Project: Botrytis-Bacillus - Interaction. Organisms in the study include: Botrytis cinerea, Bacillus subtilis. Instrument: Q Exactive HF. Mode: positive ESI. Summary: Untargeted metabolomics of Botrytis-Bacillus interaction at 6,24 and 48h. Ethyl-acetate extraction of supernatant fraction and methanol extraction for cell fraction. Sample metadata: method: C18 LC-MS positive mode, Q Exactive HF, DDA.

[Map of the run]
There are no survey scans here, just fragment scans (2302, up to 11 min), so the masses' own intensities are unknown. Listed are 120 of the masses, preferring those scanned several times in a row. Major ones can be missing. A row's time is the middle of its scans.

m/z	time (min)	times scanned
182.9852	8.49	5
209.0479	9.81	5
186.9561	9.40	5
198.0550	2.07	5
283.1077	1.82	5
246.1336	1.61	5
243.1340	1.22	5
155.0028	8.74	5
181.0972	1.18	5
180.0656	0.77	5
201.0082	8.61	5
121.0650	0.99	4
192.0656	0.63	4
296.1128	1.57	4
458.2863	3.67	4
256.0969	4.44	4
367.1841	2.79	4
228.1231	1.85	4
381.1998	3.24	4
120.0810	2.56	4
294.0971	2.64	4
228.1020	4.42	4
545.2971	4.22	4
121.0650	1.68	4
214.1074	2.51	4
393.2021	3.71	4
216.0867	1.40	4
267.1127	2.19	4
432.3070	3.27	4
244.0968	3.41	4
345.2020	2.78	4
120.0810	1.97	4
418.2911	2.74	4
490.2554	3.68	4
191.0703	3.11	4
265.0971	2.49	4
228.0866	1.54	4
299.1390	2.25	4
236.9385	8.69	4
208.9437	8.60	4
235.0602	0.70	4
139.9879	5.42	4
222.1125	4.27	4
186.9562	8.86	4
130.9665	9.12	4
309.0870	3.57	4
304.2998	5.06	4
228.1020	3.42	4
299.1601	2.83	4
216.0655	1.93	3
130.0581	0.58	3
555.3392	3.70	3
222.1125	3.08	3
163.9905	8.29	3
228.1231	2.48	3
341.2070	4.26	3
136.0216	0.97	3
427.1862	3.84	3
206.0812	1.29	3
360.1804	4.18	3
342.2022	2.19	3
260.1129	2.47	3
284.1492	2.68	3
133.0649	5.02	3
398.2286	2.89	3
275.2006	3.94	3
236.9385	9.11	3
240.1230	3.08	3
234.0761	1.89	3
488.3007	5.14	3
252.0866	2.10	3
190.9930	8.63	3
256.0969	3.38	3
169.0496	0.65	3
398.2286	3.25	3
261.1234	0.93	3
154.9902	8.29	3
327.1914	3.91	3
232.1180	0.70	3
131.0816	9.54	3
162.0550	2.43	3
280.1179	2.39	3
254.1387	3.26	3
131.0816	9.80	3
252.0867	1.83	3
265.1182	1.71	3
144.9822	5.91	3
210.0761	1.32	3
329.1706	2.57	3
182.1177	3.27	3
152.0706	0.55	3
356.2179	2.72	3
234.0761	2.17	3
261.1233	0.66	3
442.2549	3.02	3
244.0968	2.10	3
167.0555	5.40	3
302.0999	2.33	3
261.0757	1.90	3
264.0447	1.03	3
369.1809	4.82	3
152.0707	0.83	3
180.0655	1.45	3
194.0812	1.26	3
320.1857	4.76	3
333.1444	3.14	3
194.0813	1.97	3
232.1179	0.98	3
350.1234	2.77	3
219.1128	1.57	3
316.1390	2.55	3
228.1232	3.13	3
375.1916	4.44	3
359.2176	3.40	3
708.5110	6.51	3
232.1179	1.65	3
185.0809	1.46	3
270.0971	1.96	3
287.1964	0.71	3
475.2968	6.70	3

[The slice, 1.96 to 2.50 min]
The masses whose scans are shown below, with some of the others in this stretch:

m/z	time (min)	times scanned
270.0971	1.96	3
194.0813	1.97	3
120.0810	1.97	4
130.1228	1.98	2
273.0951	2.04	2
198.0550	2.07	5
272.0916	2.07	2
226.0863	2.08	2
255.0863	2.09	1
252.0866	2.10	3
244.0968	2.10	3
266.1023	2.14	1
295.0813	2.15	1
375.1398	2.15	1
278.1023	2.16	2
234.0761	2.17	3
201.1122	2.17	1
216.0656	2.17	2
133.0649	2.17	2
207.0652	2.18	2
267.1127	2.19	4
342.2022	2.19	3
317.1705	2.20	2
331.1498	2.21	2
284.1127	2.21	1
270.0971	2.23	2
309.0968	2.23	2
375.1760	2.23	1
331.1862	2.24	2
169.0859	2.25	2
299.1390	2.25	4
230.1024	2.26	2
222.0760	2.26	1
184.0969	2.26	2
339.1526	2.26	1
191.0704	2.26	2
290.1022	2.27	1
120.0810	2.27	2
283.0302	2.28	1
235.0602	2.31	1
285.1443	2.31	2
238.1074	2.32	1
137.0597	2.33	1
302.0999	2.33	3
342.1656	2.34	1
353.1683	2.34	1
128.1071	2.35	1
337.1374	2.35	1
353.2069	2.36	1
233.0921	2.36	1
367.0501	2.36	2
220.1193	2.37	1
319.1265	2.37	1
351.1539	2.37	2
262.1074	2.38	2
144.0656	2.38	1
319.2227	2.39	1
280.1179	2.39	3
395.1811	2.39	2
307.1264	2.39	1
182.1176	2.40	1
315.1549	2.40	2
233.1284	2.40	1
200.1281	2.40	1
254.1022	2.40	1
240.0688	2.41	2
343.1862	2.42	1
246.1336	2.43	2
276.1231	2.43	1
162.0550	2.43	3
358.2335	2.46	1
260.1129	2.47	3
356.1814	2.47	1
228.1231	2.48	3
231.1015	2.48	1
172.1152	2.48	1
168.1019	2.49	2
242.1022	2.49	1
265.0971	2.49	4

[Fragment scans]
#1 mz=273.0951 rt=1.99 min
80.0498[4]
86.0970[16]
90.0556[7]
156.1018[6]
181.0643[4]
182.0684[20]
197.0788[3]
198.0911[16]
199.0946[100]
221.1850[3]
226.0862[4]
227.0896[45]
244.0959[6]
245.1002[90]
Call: Ion formula C15H14NO4+; adduct and structure open. The selected precursor is its M+1 isotope peak.

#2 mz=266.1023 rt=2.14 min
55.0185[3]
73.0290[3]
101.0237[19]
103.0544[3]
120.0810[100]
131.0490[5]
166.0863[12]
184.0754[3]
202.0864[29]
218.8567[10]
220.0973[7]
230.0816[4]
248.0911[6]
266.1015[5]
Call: [M+H]+ of C13H15NO5, probably N-succinyl-phenylalanine, O=C(O)CCC(=O)NC(Cc1ccccc1)C(=O)O. Likely class: Carboxylic acids and derivatives.
Candidates for C13H15NO5 [M+H]+, with the chance of each:
- N-succinyl-phenylalanine, O=C(O)CCC(=O)NC(Cc1ccccc1)C(=O)O: 74%
- something else: 26%

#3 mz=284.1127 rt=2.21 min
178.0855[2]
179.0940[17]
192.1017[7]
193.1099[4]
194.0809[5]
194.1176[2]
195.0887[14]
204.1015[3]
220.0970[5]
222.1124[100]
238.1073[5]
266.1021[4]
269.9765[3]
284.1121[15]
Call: C13H18NO6+; most likely C13H17NO6 as [M+H]+. No structure assigned.

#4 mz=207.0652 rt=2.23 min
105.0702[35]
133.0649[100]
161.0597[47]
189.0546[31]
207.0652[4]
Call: C11H11O4+; most likely C11H10O4 as [M+H]+. No structure assigned.

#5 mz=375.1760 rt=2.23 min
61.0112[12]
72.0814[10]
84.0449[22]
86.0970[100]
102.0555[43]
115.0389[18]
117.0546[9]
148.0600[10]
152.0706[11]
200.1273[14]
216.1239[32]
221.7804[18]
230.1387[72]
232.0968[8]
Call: Ranked ion formulas (unconfirmed): C16H27N2O8+ 0.58. Top candidate: [M+H]+ of C16H26N2O8. Small ions: 152.0706 C8H10NO2+, 115.0389 C5H7O3+, 102.0555 C4H8NO2+, 86.0970 C5H12N+, 84.0449 C4H6NO+. Possible markers: 86.0970 (leucine or isoleucine immonium), 84.0449 (glutamate or glutamine fragment).

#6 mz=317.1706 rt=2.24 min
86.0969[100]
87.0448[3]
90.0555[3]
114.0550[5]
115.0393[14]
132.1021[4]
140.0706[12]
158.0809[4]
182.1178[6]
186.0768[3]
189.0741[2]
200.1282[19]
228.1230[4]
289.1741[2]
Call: C14H25N2O6+; most likely C14H24N2O6 as [M+H]+. No structure assigned. Likely class: Carboxylic acids and derivatives.

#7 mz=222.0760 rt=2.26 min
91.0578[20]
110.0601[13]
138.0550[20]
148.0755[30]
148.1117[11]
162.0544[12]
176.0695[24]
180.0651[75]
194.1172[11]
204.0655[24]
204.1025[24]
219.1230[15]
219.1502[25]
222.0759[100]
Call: C11H12NO4+; most likely C11H11NO4 as [M+H]+. No structure assigned.

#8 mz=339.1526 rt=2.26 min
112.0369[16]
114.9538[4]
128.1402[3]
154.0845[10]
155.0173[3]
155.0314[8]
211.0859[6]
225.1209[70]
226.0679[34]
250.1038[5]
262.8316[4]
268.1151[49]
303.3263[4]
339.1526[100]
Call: Appears at about the same time as scan 6, and the two masses fit one molecule, C14H24N2O6, as [M+H]+ there and [M+Na]+ here. The ion is then C14H24N2NaO6+.
Candidates for C14H24N2O6 [M+Na]+, with the chance of each:
- CC(C)CC(NC(=O)CCCC(=O)O)C(=O)NC(C)C(=O)O (in silico): 12%
- CC(C)CC(NC(=O)C(C)NC(=O)CCCC(=O)O)C(=O)O (in silico): 3%
- something else: 85%

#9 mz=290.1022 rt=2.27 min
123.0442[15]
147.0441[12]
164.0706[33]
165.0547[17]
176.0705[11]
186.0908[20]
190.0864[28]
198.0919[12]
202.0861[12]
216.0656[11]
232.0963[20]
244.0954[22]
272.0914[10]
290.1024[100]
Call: Ion formula C15H16NO5+; adduct and structure open.

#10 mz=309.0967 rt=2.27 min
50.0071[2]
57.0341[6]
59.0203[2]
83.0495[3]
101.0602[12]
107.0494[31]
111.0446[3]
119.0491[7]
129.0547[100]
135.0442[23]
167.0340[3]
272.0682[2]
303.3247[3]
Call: Ion formula C15H17O7+; adduct and structure open.

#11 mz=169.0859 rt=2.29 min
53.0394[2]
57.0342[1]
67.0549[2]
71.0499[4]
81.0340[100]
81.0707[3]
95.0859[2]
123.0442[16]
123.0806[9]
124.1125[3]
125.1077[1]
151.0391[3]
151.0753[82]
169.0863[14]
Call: C9H13O3+; most likely C9H12O3 as [M+H]+. No structure assigned.
Candidates for C9H12O3 [M+H]+, with the chance of each:
- Furfuryl butyrate, CCCC(=O)OCc1ccco1: 34%
- something else: 66%

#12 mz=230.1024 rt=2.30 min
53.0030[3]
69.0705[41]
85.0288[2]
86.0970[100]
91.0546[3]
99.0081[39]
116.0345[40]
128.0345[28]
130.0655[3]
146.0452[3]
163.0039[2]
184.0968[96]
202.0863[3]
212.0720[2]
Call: [M+H]+ of C10H15NO5; a weak lead is 2-[[(Z)-3-carboxyprop-2-enoyl]amino]-3-methylpentanoic acid, CCC(C)C(NC(=O)C=CC(=O)O)C(=O)O or something close to it. Likely class: Carboxylic acids and derivatives.

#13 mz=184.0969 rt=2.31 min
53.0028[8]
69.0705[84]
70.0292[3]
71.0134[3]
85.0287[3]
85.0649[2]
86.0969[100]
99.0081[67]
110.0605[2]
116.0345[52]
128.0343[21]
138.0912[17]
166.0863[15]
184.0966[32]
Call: Ion formula C9H14NO3+; adduct and structure open. May be an in-source fragment.

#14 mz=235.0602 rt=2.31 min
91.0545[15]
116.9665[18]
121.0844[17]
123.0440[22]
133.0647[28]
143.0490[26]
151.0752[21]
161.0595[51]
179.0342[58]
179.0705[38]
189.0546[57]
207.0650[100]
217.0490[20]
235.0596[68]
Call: Ion C12H11O5+; neutral C12H10O5, RDBE 8; structure open.

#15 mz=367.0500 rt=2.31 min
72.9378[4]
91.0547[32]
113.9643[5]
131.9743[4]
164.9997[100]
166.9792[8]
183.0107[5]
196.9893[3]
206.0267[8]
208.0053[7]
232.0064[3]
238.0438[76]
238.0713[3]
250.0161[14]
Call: Ranked ion formulas (unconfirmed): C17H11N4O4S+ 0.17. Small ions: 91.0547 C7H7+. Possible markers: 91.0547 (benzyl or tropylium).

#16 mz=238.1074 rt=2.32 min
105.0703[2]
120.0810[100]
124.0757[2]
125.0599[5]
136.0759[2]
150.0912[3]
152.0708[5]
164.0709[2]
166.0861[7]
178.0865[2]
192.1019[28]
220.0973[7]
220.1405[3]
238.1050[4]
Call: C12H16NO4+; most likely C12H15NO4 as [M+H]+. No structure assigned. Likely class: Carboxylic acids and derivatives.
Candidates for C12H15NO4 [M+H]+, with the chance of each:
- N-lactoyl-phenylalanine, CC(O)C(=O)NC(Cc1ccccc1)C(=O)O: 27%
- something else: 73%

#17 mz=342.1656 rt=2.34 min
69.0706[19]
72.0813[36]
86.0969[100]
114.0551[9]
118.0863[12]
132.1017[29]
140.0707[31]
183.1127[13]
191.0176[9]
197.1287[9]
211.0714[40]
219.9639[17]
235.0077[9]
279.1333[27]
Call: Ranked ion formulas (unconfirmed): C15H24N3O6+ 0.86. Top candidate: [M+H]+ of C15H23N3O6. Small ions: 140.0707 C7H10NO2+, 132.1017 C6H14NO2+, 86.0969 C5H12N+, 72.0813 C4H10N+, 69.0706 C5H9+. Possible markers: 86.0969 (leucine or isoleucine immonium).

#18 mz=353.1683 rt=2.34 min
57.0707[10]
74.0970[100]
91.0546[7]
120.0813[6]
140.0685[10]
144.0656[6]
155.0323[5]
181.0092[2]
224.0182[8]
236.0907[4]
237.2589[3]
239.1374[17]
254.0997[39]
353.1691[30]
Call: C15H26N2NaO6+; most likely C15H26N2O6 as [M+Na]+. No structure assigned. Likely class: Carboxylic acids and derivatives. Another ion of the same compound would help confirm this.

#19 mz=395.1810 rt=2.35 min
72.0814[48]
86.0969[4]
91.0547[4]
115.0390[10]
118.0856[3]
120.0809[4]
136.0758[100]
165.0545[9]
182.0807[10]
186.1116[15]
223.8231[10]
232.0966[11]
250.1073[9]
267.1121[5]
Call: Small ions: 136.0758 C8H10NO+, 115.0390 C5H7O3+, 72.0814 C4H10N+. Possible markers: 136.0758 (tyrosine immonium).

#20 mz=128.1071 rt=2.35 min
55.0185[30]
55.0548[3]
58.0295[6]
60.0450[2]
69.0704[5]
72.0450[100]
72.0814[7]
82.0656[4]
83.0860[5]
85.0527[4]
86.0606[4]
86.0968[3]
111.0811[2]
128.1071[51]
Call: Ion formula C7H14NO+; adduct and structure open. Likely class: Carboxylic acids and derivatives.

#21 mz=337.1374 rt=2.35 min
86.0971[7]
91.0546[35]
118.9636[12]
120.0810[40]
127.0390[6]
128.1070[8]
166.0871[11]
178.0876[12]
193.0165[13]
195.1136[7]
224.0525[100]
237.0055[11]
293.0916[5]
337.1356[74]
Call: Small ions: 166.0871 C9H12NO2+, 128.1070 C7H14NO+, 120.0810 C8H10N+, 91.0546 C7H7+, 86.0971 C5H12N+. Possible markers: 120.0810 (phenylalanine immonium), 91.0546 (benzyl or tropylium).

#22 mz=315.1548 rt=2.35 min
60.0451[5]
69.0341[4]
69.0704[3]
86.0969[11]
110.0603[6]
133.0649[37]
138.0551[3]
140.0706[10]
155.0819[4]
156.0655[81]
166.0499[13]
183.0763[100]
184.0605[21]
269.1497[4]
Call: Ion formula probably C14H23N2O6+.

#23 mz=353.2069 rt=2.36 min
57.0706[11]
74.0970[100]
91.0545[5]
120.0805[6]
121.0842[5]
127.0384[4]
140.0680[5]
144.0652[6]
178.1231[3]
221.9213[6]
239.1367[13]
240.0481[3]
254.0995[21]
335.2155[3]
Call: Small ions: 91.0545 C7H7+, 74.0970 C4H12N+.

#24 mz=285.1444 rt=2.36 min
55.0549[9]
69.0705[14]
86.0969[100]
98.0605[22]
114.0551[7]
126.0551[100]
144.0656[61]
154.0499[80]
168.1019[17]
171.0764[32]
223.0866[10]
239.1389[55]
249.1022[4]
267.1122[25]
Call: Ion formula probably C13H21N2O5+.
Candidates for C13H20N2O5 [M+H]+, with the chance of each:
- CCC(C)C(NC(=O)CCN1C(=O)CCC1=O)C(=O)O: 6%
- CCC(C)C(NC(=O)C(C)N1C(=O)CCC1=O)C(=O)O: 4%
- something else: 90%

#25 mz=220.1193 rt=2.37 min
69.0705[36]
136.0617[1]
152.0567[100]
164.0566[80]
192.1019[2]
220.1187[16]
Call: C10H14N5O+; most likely C10H13N5O as [M+H]+. No structure assigned.
Candidates for C10H13N5O [M+H]+, with the chance of each:
- 8-oxo-isopentenyladenine, CC(C)=CCNc1ncnc2[nH]c(=O)[nH]c12: 42%
- 6-(3-methylbut-2-enylimino)-3,5-dihydropurin-2-one, CC(C)=CCN=C1NC(=O)NC2=NC=NC21: 18%
- something else: 40%

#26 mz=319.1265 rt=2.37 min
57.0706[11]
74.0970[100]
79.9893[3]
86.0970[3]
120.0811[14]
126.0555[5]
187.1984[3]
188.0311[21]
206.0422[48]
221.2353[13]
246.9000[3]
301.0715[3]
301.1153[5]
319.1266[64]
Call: Ranked ion formulas (unconfirmed): C14H20N2NaO5+ 0.12. Small ions: 126.0555 C6H8NO2+, 120.0811 C8H10N+, 74.0970 C4H12N+.

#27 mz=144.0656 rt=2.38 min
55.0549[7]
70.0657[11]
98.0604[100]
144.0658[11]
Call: C6H10NO3+; most likely C6H9NO3 as [M+H]+. No structure assigned.

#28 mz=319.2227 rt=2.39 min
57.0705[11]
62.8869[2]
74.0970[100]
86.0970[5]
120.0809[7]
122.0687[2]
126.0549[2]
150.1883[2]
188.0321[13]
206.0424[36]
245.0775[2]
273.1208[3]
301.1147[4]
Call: Small ions: 74.0970 C4H12N+, 57.0705 C4H9+.

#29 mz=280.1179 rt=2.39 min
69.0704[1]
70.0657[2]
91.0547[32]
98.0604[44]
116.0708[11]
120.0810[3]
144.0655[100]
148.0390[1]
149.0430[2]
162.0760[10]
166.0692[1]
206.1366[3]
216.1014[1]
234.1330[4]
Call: C14H18NO5+; most likely C14H17NO5 as [M+H]+. No structure assigned. Likely class: Carboxylic acids and derivatives.
Candidates for C14H17NO5 [M+H]+, with the chance of each:
- 2-[(2-phenylacetyl)amino]hexanedioic acid, O=C(O)CCCC(NC(=O)Cc1ccccc1)C(=O)O: 16%
- 5-[[(1S)-1-carboxy-2-phenylethyl]amino]-5-oxopentanoic acid, O=C(O)CCCC(=O)NC(Cc1ccccc1)C(=O)O: 3%
- something else: 81%

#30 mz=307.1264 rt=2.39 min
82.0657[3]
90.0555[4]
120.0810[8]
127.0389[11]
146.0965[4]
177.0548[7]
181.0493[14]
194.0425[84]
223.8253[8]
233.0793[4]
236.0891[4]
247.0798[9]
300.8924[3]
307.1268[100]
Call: Ion formula probably C13H20N2NaO5+.

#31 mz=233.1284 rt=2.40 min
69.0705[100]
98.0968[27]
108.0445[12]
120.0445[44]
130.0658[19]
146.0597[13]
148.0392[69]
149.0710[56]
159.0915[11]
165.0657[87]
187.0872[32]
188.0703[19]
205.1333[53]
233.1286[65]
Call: Ion formula probably C13H17N2O2+.

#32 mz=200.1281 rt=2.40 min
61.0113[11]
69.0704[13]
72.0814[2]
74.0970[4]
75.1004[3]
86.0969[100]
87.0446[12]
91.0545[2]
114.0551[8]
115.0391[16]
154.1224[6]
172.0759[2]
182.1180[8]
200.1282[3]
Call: Ion formula C10H18NO3+; adduct and structure open.

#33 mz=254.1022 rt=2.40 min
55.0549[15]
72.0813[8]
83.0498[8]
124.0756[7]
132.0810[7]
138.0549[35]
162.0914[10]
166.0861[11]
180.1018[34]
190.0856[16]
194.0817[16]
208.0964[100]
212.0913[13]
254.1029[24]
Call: C12H16NO5+; most likely C12H15NO5 as [M+H]+. No structure assigned.

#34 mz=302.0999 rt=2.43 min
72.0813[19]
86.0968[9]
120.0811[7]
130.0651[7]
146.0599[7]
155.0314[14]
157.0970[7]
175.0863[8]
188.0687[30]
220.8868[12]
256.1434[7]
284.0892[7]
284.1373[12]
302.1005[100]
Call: Elutes with scan 29, and together they fit one molecule, C14H17NO5, as [M+H]+ there and [M+Na]+ here. That would make the ion C14H17NNaO5+.

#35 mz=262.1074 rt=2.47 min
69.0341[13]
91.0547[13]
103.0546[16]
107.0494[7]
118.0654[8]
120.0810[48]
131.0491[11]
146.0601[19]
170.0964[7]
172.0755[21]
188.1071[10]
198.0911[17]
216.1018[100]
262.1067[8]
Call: Comes out with scan 29, and the two masses fit one molecule, C14H17NO5, as [M+H]+ there and [M+H-H2O]+ here. That would make the ion C14H16NO4+.

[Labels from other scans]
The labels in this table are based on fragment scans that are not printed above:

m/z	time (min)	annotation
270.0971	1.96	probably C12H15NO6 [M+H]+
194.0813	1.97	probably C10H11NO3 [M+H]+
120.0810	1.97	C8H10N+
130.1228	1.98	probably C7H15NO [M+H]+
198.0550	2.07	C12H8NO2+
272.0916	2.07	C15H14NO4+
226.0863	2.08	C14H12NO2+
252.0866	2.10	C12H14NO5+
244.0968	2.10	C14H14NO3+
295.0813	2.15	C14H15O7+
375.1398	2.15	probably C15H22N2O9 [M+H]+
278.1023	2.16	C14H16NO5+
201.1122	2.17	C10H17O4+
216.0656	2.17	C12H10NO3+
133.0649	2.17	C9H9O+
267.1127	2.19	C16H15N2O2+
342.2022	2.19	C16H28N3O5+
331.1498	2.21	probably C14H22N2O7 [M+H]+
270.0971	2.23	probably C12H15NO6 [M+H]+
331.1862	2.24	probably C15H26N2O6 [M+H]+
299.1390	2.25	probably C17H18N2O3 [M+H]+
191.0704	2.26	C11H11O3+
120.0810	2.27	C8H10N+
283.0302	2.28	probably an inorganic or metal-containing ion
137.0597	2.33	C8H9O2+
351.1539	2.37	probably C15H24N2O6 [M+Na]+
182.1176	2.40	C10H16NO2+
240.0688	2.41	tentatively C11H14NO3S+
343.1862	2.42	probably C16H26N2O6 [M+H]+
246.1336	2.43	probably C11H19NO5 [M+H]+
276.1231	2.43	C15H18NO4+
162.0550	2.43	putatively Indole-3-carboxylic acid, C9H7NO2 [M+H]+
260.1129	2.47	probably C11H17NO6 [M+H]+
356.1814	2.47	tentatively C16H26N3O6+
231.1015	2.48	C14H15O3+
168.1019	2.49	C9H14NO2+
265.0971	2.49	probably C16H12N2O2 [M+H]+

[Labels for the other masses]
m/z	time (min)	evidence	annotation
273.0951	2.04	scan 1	perhaps an isotope peak of C15H14NO4+
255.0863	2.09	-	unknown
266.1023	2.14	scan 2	likely N-succinyl-phenylalanine, C13H15NO5 [M+H]+
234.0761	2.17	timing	probably [M+H-2H2O]+ of the molecule that gives 270.0971 (C12H15NO6)
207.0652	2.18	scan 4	probably C11H10O4 [M+H]+
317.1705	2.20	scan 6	probably C14H24N2O6 [M+H]+
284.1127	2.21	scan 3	probably C13H17NO6 [M+H]+
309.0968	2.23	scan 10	C15H17O7+
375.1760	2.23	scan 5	unknown
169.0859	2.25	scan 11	probably C9H12O3 [M+H]+
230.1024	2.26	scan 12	tentatively 2-[[(Z)-3-carboxyprop-2-enoyl]amino]-3-methylpentanoic acid or an isomer, C10H15NO5 [M+H]+
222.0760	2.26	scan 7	probably C11H11NO4 [M+H]+
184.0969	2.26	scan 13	C9H14NO3+
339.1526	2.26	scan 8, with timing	probably [M+Na]+ of the molecule that gives 317.1705 (C14H24N2O6)
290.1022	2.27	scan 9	C15H16NO5+
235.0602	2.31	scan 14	C12H11O5+
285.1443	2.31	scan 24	tentatively C13H21N2O5+
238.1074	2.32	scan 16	probably C12H15NO4 [M+H]+
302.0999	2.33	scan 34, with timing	probably [M+Na]+ of the molecule that gives 280.1179 (C14H17NO5)
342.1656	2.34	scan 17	unknown
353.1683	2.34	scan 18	probably C15H26N2O6 [M+Na]+
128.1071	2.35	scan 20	C7H14NO+
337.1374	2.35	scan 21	unknown
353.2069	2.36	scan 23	unknown
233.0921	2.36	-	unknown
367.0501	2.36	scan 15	unknown
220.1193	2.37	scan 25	probably C10H13N5O [M+H]+
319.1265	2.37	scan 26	unknown
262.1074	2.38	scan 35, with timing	probably [M+H-H2O]+ of the molecule that gives 280.1179 (C14H17NO5)
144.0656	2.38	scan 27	probably C6H9NO3 [M+H]+
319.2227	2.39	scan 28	unknown
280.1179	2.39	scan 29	probably C14H17NO5 [M+H]+
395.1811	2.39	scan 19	unknown
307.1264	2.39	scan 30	tentatively C13H20N2NaO5+
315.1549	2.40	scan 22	tentatively C14H23N2O6+
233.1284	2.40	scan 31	tentatively C13H17N2O2+
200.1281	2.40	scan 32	C10H18NO3+
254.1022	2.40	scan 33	probably C12H15NO5 [M+H]+
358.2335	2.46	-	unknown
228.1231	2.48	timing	probably [M+H-H2O]+ of the molecule that gives 246.1336 (C11H19NO5)
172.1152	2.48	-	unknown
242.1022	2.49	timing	probably [M+H-H2O]+ of the molecule that gives 260.1129 (C11H17NO6)

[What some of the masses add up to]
- At 2.20 min, 2 masses probably come from one molecule, C14H24N2O6: 317.1705 [M+H]+ and 339.1526 [M+Na]+.
- At 2.23 min, 2 masses probably come from one molecule, C12H15NO6: 270.0971 [M+H]+ and 234.0761 [M+H-2H2O]+.
- At 2.39 min, 3 masses probably come from one molecule, C14H17NO5: 280.1179 [M+H]+, 302.0999 [M+Na]+ and 262.1074 [M+H-H2O]+.
- At 2.43 min, 2 masses probably come from one molecule, C11H19NO5: 246.1336 [M+H]+ and 228.1231 [M+H-H2O]+.
- At 2.47 min, 2 masses probably come from one molecule, C11H17NO6: 260.1129 [M+H]+ and 242.1022 [M+H-H2O]+.